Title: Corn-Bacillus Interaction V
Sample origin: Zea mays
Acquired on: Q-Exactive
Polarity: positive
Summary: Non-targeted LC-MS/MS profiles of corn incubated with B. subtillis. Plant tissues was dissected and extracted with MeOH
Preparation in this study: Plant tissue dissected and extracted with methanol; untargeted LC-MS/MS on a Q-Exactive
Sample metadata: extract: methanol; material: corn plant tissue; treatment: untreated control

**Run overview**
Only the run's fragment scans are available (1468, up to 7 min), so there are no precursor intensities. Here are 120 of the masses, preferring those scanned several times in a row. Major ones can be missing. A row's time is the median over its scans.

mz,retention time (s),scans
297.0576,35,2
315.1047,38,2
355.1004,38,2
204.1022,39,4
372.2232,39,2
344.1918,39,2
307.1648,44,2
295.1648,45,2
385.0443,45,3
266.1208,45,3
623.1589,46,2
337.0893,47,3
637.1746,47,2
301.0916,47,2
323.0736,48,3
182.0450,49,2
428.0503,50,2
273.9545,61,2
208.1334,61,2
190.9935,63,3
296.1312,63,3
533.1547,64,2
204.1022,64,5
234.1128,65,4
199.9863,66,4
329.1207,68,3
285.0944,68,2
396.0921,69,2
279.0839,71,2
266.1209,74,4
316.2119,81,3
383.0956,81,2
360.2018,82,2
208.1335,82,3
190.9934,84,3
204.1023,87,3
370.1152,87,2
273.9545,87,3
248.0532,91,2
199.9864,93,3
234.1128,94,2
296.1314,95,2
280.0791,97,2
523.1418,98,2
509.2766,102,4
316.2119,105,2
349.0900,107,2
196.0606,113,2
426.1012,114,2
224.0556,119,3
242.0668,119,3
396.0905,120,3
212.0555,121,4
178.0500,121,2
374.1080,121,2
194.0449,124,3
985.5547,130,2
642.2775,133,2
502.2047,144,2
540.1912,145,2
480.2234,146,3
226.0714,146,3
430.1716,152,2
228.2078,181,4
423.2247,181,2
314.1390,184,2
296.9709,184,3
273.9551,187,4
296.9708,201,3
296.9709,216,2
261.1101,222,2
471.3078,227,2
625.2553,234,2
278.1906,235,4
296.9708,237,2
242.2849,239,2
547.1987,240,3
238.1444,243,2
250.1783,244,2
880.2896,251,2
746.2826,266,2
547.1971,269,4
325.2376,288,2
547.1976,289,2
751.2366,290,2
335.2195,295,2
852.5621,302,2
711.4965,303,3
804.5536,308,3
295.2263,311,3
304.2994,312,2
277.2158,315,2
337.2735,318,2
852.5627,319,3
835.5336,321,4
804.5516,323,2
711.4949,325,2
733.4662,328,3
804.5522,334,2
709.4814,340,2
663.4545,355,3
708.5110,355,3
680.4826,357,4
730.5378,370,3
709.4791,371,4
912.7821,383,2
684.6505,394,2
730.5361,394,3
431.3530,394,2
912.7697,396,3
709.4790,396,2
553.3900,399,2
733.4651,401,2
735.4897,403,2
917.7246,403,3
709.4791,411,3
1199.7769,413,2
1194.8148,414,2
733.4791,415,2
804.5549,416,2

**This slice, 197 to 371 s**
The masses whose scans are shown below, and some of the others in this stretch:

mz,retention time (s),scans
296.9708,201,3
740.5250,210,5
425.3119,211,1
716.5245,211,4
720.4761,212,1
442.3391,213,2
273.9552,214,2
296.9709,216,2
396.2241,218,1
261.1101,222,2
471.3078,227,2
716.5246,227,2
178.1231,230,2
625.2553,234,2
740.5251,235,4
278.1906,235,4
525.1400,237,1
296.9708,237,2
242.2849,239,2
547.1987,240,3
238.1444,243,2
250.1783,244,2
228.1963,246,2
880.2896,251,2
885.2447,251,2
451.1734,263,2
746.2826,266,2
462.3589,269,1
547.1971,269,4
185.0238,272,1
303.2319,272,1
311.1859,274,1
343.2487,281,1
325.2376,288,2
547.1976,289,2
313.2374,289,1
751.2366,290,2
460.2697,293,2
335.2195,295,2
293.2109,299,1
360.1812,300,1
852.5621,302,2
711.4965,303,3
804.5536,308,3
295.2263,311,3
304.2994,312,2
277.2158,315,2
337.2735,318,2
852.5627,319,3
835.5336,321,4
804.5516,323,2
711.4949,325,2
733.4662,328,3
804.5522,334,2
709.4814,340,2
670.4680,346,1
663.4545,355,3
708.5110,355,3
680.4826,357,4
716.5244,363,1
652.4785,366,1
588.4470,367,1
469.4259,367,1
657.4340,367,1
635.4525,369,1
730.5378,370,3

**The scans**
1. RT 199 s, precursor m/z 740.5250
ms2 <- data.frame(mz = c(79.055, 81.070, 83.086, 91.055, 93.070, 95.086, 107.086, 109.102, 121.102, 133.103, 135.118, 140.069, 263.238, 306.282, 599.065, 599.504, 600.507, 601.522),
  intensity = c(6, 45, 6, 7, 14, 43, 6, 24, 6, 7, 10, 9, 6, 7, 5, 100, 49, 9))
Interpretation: Fragments are those of a phosphatidylethanolamine. Mass fits PE 36:4, C41H74NO8P, as [M+H]+.
Assigned peaks: m/z 79.055 C6H7+; m/z 81.070 C6H9+; m/z 83.086 C6H11+; m/z 91.055 C7H7+; m/z 93.070 C7H9+; m/z 95.086 C7H11+; m/z 107.086 C8H11+; m/z 109.102 C8H13+; m/z 135.118 C10H15+; m/z 263.238 C18H31O+; m/z 599.504 C39H67O4+

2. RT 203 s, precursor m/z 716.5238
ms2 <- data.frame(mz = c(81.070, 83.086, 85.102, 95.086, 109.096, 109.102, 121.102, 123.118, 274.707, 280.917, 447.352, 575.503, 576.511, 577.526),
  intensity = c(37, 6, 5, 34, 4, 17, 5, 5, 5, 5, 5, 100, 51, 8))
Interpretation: Fragments are those of a phosphatidylethanolamine. Mass fits PE 34:2, C39H74NO8P, as [M+H]+. Only the total of carbons and double bonds is known.
Assigned peaks: m/z 81.070 C6H9+; m/z 83.086 C6H11+; m/z 85.102 C6H13+; m/z 95.086 C7H11+; m/z 121.102 C9H13+; m/z 123.118 C9H15+; m/z 575.503 C37H67O4+; m/z 576.511 C33H71NO4P+

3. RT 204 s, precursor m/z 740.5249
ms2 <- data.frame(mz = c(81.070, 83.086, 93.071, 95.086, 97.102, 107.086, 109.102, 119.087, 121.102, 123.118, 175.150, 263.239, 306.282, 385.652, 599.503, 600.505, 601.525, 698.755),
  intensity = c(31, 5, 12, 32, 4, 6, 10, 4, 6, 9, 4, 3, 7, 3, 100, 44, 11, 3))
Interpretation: Fragments are those of a phosphatidylethanolamine. Mass fits PE 36:4, C41H74NO8P, as [M+H]+.
Assigned peaks: m/z 81.070 C6H9+; m/z 83.086 C6H11+; m/z 93.071 C7H9+; m/z 95.086 C7H11+; m/z 97.102 C7H13+; m/z 107.086 C8H11+; m/z 119.087 C9H11+; m/z 123.118 C9H15+; m/z 599.503 C39H67O4+

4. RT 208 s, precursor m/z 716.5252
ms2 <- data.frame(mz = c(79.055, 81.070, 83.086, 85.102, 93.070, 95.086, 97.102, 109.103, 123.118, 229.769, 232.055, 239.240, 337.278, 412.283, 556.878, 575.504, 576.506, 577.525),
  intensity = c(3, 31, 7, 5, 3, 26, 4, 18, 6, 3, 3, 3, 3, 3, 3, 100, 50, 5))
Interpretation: Level 3: PE 34:2 | C39H74NO8P | [M+H]+.
Assigned peaks: m/z 81.070 C6H9+; m/z 83.086 C6H11+; m/z 85.102 C6H13+; m/z 95.086 C7H11+; m/z 575.504 C37H67O4+

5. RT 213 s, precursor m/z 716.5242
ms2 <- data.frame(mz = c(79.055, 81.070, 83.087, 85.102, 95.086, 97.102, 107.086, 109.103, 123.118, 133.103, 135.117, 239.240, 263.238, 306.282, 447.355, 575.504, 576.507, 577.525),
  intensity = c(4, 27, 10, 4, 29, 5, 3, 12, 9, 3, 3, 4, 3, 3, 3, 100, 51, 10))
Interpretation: Fragments are those of a phosphatidylethanolamine. Mass fits PE 34:2, C39H74NO8P, as [M+H]+.
Assigned peaks: m/z 81.070 C6H9+; m/z 85.102 C6H13+; m/z 95.086 C7H11+; m/z 97.102 C7H13+; m/z 575.504 C37H67O4+

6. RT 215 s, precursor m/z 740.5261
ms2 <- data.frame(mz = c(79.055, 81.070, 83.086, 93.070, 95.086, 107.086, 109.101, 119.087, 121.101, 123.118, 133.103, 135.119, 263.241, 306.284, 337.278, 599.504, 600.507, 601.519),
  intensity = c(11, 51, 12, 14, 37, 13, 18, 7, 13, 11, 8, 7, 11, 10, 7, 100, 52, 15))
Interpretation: Lipid: PE 36:4 (C41H74NO8P, [M+H]+).
Assigned peaks: m/z 79.055 C6H7+; m/z 81.070 C6H9+; m/z 83.086 C6H11+; m/z 93.070 C7H9+; m/z 95.086 C7H11+; m/z 107.086 C8H11+; m/z 109.101 C8H13+; m/z 121.101 C9H13+; m/z 599.504 C39H67O4+; m/z 601.519 C39H69O4+

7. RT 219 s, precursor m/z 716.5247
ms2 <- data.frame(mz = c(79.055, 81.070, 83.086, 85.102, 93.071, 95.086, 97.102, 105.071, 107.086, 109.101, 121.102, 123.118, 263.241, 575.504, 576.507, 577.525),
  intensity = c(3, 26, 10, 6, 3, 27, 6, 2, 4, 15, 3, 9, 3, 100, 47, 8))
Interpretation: Level 3: PE 34:2 | C39H74NO8P | [M+H]+.
Assigned peaks: m/z 81.070 C6H9+; m/z 83.086 C6H11+; m/z 85.102 C6H13+; m/z 95.086 C7H11+; m/z 97.102 C7H13+; m/z 109.101 C8H13+; m/z 575.504 C37H67O4+

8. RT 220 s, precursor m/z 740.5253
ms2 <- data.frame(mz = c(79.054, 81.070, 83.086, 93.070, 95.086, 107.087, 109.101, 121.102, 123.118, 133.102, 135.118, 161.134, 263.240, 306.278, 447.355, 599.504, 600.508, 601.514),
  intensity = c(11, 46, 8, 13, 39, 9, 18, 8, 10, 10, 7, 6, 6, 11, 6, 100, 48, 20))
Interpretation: PE 36:4, C41H74NO8P, [M+H]+; phosphatidylethanolamine by its class-specific fragments. Sum composition; the individual chains are not resolved.
Assigned peaks: m/z 79.054 C6H7+; m/z 81.070 C6H9+; m/z 83.086 C6H11+; m/z 93.070 C7H9+; m/z 95.086 C7H11+; m/z 109.101 C8H13+; m/z 133.102 C10H13+; m/z 306.278 C20H36NO+; m/z 599.504 C39H67O4+

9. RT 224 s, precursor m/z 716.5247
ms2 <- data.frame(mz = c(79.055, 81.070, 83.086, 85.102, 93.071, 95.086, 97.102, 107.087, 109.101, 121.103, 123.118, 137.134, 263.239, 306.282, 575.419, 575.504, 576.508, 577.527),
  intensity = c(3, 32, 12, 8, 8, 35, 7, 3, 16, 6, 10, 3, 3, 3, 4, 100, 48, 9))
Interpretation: PE 34:2, C39H74NO8P, [M+H]+; phosphatidylethanolamine by its class-specific fragments. Sum composition; the individual chains are not resolved.
Assigned peaks: m/z 81.070 C6H9+; m/z 83.086 C6H11+; m/z 85.102 C6H13+; m/z 95.086 C7H11+; m/z 97.102 C7H13+; m/z 109.101 C8H13+; m/z 575.504 C37H67O4+

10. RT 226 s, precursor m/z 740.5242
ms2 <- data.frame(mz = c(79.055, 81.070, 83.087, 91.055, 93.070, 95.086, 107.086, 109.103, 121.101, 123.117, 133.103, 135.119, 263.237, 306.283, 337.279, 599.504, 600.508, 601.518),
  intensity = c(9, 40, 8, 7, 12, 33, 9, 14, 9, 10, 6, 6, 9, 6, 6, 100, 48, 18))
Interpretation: phosphatidylethanolamine; PE 36:4; C41H74NO8P; [M+H]+. Only the total of carbons and double bonds is known.
Assigned peaks: m/z 79.055 C6H7+; m/z 81.070 C6H9+; m/z 83.087 C6H11+; m/z 91.055 C7H7+; m/z 93.070 C7H9+; m/z 95.086 C7H11+; m/z 107.086 C8H11+; m/z 121.101 C9H13+; m/z 123.117 C9H15+; m/z 263.237 C18H31O+; m/z 599.504 C39H67O4+; m/z 601.518 C39H69O4+

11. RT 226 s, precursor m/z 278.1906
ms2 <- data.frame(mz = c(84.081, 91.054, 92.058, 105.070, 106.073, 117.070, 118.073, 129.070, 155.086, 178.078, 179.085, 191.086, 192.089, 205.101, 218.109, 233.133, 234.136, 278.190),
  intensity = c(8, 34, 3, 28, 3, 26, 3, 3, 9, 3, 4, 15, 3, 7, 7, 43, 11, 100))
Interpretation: The ion is C20H24N+. (p = 1.00). Likely class: Dibenzocycloheptenes.
Assigned peaks: m/z 84.081 C5H10N+; m/z 91.054 C7H7+; m/z 105.070 C8H9+; m/z 117.070 C9H9+; m/z 129.070 C10H9+; m/z 155.086 C12H11+; m/z 179.085 C14H11+ loss of C6H13N; m/z 191.086 C15H11+ loss of C5H13N; m/z 205.101 C16H13+ loss of C4H11N; m/z 218.109 C17H14+•; m/z 233.133 C18H17+ loss of C2H7N; m/z 278.190 precursor

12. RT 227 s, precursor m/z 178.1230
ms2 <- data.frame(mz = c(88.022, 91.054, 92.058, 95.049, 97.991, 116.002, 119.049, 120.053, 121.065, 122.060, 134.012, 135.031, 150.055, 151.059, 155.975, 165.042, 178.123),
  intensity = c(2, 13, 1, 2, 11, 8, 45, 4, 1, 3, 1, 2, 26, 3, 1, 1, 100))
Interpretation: The ion is C11H16NO+. (p = 0.96).
Assigned peaks: m/z 91.054 C7H7+ loss of C4H9NO; m/z 95.049 C6H7O+ loss of C5H9N; m/z 119.049 C8H7O+ loss of C3H9N; m/z 122.060 C7H8NO+ loss of C4H8; m/z 178.123 precursor

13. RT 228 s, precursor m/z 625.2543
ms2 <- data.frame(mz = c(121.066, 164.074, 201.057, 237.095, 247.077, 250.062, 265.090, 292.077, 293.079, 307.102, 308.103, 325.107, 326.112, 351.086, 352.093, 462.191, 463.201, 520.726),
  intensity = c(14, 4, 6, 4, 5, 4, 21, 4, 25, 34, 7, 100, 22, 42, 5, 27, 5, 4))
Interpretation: Grossamide or its isomer, COc1cc(C2Oc3c(OC)cc(C=CC(=O)NCCc4ccc(O)cc4)cc3C2C(=O)NCCc2ccc(O)cc2)ccc1O or a close isomer (C36H36N2O8, [M+H]+). (p = 0.91). Likely class: 2-arylbenzofuran flavonoids.
Assigned peaks: m/z 265.090 C20H11N+•; m/z 325.107 C19H17O5+; m/z 351.086 C20H15O6+; m/z 462.191 C27H28NO6+; m/z 463.201 C30H27N2O3+
Candidates for C36H36N2O8 [M+H]+, with the chance of each: 0.49 Grossamide or its isomer, COc1cc(C2Oc3c(OC)cc(C=CC(=O)NCCc4ccc(O)cc4)cc3C2C(=O)NCCc2ccc(O)cc2)ccc1O; 0.03 COc1cc(C=C(Oc2ccc(C=CC(=O)NCCc3ccc(O)cc3)cc2OC)C(=O)NCCc2ccc(O)cc2)ccc1O; 0.48 something else

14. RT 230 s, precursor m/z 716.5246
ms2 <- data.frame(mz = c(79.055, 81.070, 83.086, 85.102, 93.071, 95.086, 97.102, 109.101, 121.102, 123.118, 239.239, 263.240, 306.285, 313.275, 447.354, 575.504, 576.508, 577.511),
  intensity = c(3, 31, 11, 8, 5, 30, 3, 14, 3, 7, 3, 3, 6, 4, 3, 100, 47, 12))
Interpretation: Lipid: PE 34:2 (C39H74NO8P, [M+H]+).
Assigned peaks: m/z 81.070 C6H9+; m/z 83.086 C6H11+; m/z 85.102 C6H13+; m/z 93.071 C7H9+; m/z 95.086 C7H11+; m/z 109.101 C8H13+; m/z 575.504 C37H67O4+

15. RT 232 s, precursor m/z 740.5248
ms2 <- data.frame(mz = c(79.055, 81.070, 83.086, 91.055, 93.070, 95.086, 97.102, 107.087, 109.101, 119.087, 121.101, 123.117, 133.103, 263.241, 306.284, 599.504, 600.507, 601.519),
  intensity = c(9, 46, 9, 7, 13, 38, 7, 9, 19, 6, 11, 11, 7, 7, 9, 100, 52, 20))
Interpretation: Level 3: PE 36:4 | C41H74NO8P | [M+H]+.
Assigned peaks: m/z 79.055 C6H7+; m/z 81.070 C6H9+; m/z 83.086 C6H11+; m/z 91.055 C7H7+; m/z 93.070 C7H9+; m/z 95.086 C7H11+; m/z 109.101 C8H13+; m/z 119.087 C9H11+; m/z 121.101 C9H13+; m/z 123.117 C9H15+; m/z 599.504 C39H67O4+; m/z 601.519 C39H69O4+

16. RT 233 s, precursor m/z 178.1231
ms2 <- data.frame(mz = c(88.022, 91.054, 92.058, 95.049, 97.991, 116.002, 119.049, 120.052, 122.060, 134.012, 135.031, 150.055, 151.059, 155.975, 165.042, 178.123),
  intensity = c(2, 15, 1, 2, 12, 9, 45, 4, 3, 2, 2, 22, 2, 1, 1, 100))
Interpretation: The ion is C11H16NO+. (p = 0.96).
Assigned peaks: m/z 91.054 C7H7+ loss of C4H9NO; m/z 119.049 C8H7O+ loss of C3H9N; m/z 122.060 C7H8NO+ loss of C4H8; m/z 178.123 precursor

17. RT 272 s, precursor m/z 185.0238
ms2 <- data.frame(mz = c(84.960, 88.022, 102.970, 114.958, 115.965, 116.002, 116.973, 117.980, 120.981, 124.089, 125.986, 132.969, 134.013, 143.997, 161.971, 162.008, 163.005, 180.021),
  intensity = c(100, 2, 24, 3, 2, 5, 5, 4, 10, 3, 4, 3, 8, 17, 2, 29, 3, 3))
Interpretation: Reads as calcium adduct ion (CaC5H9N2O3+). (p = 0.93)

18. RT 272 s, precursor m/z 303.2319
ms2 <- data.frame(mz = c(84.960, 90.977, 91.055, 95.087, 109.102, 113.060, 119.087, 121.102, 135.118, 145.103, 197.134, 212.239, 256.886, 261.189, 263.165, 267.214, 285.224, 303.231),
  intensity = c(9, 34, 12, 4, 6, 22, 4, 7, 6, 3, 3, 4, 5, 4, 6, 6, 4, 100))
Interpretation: The ion is C20H31O2+. A better scan would help confirm this.

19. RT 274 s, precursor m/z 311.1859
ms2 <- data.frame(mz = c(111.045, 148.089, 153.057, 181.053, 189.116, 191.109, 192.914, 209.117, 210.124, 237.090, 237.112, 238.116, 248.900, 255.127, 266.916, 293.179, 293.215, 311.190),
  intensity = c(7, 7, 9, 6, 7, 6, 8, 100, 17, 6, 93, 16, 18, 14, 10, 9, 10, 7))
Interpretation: Best ion formula, uncertain: C17H27O5+. (p = 0.58).
Assigned peaks: m/z 209.117 C12H17O3+; m/z 210.124 C12H18O3+•; m/z 237.112 C13H17O4+ loss of C4H10O

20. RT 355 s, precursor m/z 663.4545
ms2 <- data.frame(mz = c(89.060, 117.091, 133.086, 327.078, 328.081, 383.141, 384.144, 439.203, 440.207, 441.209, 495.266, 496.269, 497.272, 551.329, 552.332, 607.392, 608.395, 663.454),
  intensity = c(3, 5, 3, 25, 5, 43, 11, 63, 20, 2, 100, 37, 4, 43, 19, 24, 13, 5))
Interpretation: Neutral formula C42H63O4P ([M+H]+); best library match Tris(2,4-di-tert-butylphenyl)phosphate, SMILES CC(C)(C)c1cc(C(C)(C)C)ccc1OP(=O)(Oc1ccc(C(C)(C)C)cc1C(C)(C)C)Oc1ccc(C(C)(C)C)cc1C(C)(C)C.
Assigned peaks: m/z 327.078 C18H16O4P+; m/z 383.141 C22H24O4P+; m/z 439.203 C26H32O4P+; m/z 495.266 C30H40O4P+; m/z 551.329 C34H48O4P+; m/z 607.392 C38H56O4P+ loss of C4H8; m/z 663.454 precursor

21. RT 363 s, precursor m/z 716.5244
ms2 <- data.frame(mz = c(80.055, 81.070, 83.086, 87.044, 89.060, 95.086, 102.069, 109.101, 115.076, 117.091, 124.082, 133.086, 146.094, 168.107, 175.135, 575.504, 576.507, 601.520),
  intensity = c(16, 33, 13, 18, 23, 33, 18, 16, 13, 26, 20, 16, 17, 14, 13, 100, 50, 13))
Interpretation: Lipid: PE 34:2 (C39H74NO8P, [M+H]+).
Assigned peaks: m/z 81.070 C6H9+; m/z 83.086 C6H11+; m/z 87.044 C4H7O2+; m/z 95.086 C7H11+; m/z 109.101 C8H13+; m/z 115.076 C6H11O2+; m/z 117.091 C6H13O2+; m/z 175.135 C12H17N+•; m/z 575.504 C37H67O4+

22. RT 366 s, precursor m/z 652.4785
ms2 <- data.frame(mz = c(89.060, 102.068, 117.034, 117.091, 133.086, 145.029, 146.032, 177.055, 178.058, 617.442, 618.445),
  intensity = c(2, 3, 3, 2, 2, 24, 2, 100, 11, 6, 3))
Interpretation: Tentatively COc1cc(C=CC(=O)OCCCCCCCCCCCCCCCCCCCCCCCC(=O)OCC(O)CO)ccc1O or a related isomer (C37H62O8, [M+NH4]+). (p = 0.51). Likely class: Cinnamic acids and derivatives.
Assigned peaks: m/z 145.029 C9H5O2+; m/z 177.055 C10H9O3+; m/z 617.442 C37H61O7+ loss of H2O + NH3

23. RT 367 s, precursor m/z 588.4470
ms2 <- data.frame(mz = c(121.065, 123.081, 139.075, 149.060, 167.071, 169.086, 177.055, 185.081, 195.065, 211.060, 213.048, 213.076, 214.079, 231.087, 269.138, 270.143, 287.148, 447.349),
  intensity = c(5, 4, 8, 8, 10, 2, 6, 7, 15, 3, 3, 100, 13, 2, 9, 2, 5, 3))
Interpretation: Ion C32H62NO8+, likely [M+NH4]+ of C32H58O8; structure open. (p = 0.87). Likely class: Carboxylic acids and derivatives.
Assigned peaks: m/z 121.065 C8H9O+; m/z 139.075 C8H11O2+; m/z 149.060 C9H9O2+; m/z 167.071 C9H11O3+; m/z 177.055 C10H9O3+; m/z 185.081 C9H13O4+; m/z 195.065 C10H11O4+; m/z 213.076 C10H13O5+; m/z 269.138 C14H21O5+; m/z 287.148 C14H23O6+
Candidates for C32H58O8 [M+NH4]+, with the chance of each: 0.27 tris(2-ethylhexyl) 2-acetyloxypropane-1,2,3-tricarboxylate, CCCCC(CC)COC(=O)CC(CC(=O)OCC(CC)CCCC)(OC(C)=O)C(=O)OCC(CC)CCCC; 0.73 something else

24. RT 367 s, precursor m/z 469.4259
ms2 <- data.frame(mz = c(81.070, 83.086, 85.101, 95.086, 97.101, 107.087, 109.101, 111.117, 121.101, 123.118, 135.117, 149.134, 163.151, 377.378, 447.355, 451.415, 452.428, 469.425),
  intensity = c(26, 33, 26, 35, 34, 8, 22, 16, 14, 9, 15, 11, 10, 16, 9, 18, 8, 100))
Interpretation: A weak lead: MG 26:1, C29H56O4, [M+H]+. (p = 0.52).
Assigned peaks: m/z 81.070 C6H9+; m/z 83.086 C6H11+; m/z 85.101 C6H13+; m/z 95.086 C7H11+; m/z 97.101 C7H13+; m/z 109.101 C8H13+; m/z 111.117 C8H15+; m/z 121.101 C9H13+; m/z 135.117 C10H15+; m/z 377.378 C26H49O+ loss of C3H8O3; m/z 451.415 C29H55O3+ loss of H2O; m/z 469.425 precursor

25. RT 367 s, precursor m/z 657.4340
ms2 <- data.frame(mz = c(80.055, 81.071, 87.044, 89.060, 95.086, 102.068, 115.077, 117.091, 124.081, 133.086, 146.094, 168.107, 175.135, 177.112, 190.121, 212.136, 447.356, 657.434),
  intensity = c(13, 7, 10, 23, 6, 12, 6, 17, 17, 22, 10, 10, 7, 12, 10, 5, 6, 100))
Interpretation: Appears at about the same time as scan 22, and the two masses fit one molecule, C37H62O8, as [M+NH4]+ there and [M+Na]+ here. Tentatively COc1cc(C=CC(=O)OCCCCCCCCCCCCCCCCCCCCCCCC(=O)OCC(O)CO)ccc1O or a related isomer (C37H62O8, [M+Na]+). (p = 0.51). Likely class: Cinnamic acids and derivatives. This ion alone may not settle the call.
Assigned peaks: m/z 81.071 C6H9+; m/z 87.044 C4H7O2+; m/z 95.086 C7H11+; m/z 117.091 C6H13O2+; m/z 657.434 precursor

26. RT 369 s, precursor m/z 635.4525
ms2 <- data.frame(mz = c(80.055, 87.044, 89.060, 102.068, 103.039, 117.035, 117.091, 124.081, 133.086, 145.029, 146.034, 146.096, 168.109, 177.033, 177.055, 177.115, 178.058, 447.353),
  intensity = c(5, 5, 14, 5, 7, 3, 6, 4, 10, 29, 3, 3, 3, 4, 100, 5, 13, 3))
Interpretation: Appears at about the same time as scan 22, and together they fit one molecule, C37H62O8, as [M+NH4]+ there and [M+H]+ here. Tentatively COc1cc(C=CC(=O)OCCCCCCCCCCCCCCCCCCCCCCCC(=O)OCC(O)CO)ccc1O or a related isomer (C37H62O8, [M+H]+). (p = 0.51).
Assigned peaks: m/z 87.044 C4H7O2+; m/z 103.039 C4H7O3+; m/z 117.091 C6H13O2+; m/z 145.029 C9H5O2+; m/z 177.055 C10H9O3+
Candidates for C37H62O8 [M+H]+, with the chance of each: 0.24 COc1cc(C=CC(=O)OCCCCCCCCCCCCCCCCCCCCCCCC(=O)OCC(O)CO)ccc1O; 0.03 COc1cc(C=CC(=O)OCC(O)COC(=O)CCCCCCCCCCCCCCCCCCCCCCCO)ccc1O (in silico); 0.73 something else

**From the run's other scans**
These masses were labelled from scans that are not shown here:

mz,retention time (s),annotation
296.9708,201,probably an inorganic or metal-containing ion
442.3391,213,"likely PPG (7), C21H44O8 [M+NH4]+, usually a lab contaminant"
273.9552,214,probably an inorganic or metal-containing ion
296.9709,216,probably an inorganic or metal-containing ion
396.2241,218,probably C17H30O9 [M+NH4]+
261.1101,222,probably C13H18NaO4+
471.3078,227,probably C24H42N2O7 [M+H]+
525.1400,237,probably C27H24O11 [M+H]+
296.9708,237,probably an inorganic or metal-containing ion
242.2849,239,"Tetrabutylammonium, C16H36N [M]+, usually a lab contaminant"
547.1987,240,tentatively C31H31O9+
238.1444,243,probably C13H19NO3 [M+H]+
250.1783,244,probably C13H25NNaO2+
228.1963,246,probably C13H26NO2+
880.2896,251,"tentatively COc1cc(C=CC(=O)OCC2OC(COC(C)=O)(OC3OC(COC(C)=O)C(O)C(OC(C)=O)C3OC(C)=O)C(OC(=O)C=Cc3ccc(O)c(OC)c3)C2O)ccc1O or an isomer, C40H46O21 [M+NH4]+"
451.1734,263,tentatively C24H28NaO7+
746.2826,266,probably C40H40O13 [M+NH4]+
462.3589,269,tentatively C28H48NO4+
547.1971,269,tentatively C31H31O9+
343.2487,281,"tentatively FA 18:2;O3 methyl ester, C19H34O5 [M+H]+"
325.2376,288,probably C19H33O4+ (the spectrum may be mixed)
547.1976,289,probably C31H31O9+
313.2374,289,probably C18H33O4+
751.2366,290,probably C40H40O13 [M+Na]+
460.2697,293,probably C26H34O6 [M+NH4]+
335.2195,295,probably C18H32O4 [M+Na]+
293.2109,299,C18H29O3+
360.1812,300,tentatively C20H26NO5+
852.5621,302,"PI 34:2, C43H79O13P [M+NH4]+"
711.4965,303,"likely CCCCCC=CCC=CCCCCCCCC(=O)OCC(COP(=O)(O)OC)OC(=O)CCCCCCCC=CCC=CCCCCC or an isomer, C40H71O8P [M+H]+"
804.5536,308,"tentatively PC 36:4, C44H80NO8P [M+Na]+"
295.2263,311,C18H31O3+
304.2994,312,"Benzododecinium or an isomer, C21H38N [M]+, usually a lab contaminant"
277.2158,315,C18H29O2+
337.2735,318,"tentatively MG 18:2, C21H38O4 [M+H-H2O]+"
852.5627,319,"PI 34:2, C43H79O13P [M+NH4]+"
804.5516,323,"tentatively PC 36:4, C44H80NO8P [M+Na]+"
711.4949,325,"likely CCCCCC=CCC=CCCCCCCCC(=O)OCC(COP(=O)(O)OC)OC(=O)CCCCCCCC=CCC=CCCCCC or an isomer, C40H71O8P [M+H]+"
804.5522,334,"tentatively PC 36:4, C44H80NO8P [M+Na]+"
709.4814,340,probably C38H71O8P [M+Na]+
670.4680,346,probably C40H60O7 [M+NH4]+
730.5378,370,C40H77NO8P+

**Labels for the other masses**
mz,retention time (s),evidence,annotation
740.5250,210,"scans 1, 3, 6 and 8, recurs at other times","PE 36:4, C41H74NO8P [M+H]+ (perhaps background, or a peak's tail)"
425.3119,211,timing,"probably [M+H]+ of the molecule that gives 442.3391 (likely PPG (7)), usually a lab contaminant"
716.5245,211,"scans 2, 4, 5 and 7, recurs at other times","PE 34:2, C39H74NO8P [M+H]+ (perhaps background, or a peak's tail)"
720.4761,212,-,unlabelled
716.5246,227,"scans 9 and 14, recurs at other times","PE 34:2, C39H74NO8P [M+H]+ (perhaps background, or a peak's tail)"
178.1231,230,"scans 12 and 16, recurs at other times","C11H16NO+ (perhaps background, or a peak's tail)"
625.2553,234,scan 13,"Grossamide or its isomer, C36H36N2O8 [M+H]+"
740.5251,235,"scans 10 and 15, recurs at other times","PE 36:4, C41H74NO8P [M+H]+ (perhaps background, or a peak's tail)"
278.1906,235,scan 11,C20H24N+
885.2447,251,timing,probably [M+Na]+ of the molecule that gives 880.2896 (C40H46O21)
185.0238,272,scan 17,probably a calcium adduct ion
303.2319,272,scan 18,probably C20H31O2+
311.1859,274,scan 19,tentatively C17H27O5+
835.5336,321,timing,probably [M+H]+ of the molecule that gives 852.5627 (PI 34:2)
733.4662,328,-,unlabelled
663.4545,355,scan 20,"putatively Tris(2,4-di-tert-butylphenyl)phosphate, C42H63O4P [M+H]+, usually a lab contaminant"
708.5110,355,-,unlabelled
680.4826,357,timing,"probably [M+NH4]+ of the molecule that gives 663.4545 (putatively Tris(2,4-di-tert-butylphenyl)phosphate), usually a lab contaminant"
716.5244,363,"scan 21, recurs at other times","PE 34:2, C39H74NO8P [M+H]+ (perhaps background, or a peak's tail)"
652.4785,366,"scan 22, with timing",probably [M+NH4]+ of the molecule that gives 635.4525 (C37H62O8)
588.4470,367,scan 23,probably C32H58O8 [M+NH4]+
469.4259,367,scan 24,"tentatively MG 26:1, C29H56O4 [M+H]+"
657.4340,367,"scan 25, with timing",probably [M+Na]+ of the molecule that gives 635.4525 (C37H62O8)
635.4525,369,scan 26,"tentatively COc1cc(C=CC(=O)OCCCCCCCCCCCCCCCCCCCCCCCC(=O)OCC(O)CO)ccc1O or an isomer, C37H62O8 [M+H]+"

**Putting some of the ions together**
- At 213 s, 2 masses probably come from one molecule, likely PPG (7) (C21H44O8), usually a lab contaminant: 442.3391 [M+NH4]+ and 425.3119 [M+H]+.
- At 251 s, 2 masses probably come from one molecule, tentatively COc1cc(C=CC(=O)OCC2OC(COC(C)=O)(OC3OC(COC(C)=O)C(O)C(OC(C)=O)C3OC(C)=O)C(OC(=O)C=Cc3ccc(O)c(OC)c3)C2O)ccc1O or an isomer (C40H46O21): 880.2896 [M+NH4]+ and 885.2447 [M+Na]+.
- At 319 s, 2 masses probably come from one molecule, PI 34:2 (C43H79O13P): 852.5627 [M+NH4]+ and 835.5336 [M+H]+.
- At 355 s, 2 masses probably come from one molecule, putatively Tris(2,4-di-tert-butylphenyl)phosphate (C42H63O4P), usually a lab contaminant: 663.4545 [M+H]+ and 680.4826 [M+NH4]+.
- At 369 s, 3 masses probably come from one molecule, tentatively COc1cc(C=CC(=O)OCCCCCCCCCCCCCCCCCCCCCCCC(=O)OCC(O)CO)ccc1O or an isomer (C37H62O8): 635.4525 [M+H]+, 657.4340 [M+Na]+ and 652.4785 [M+NH4]+.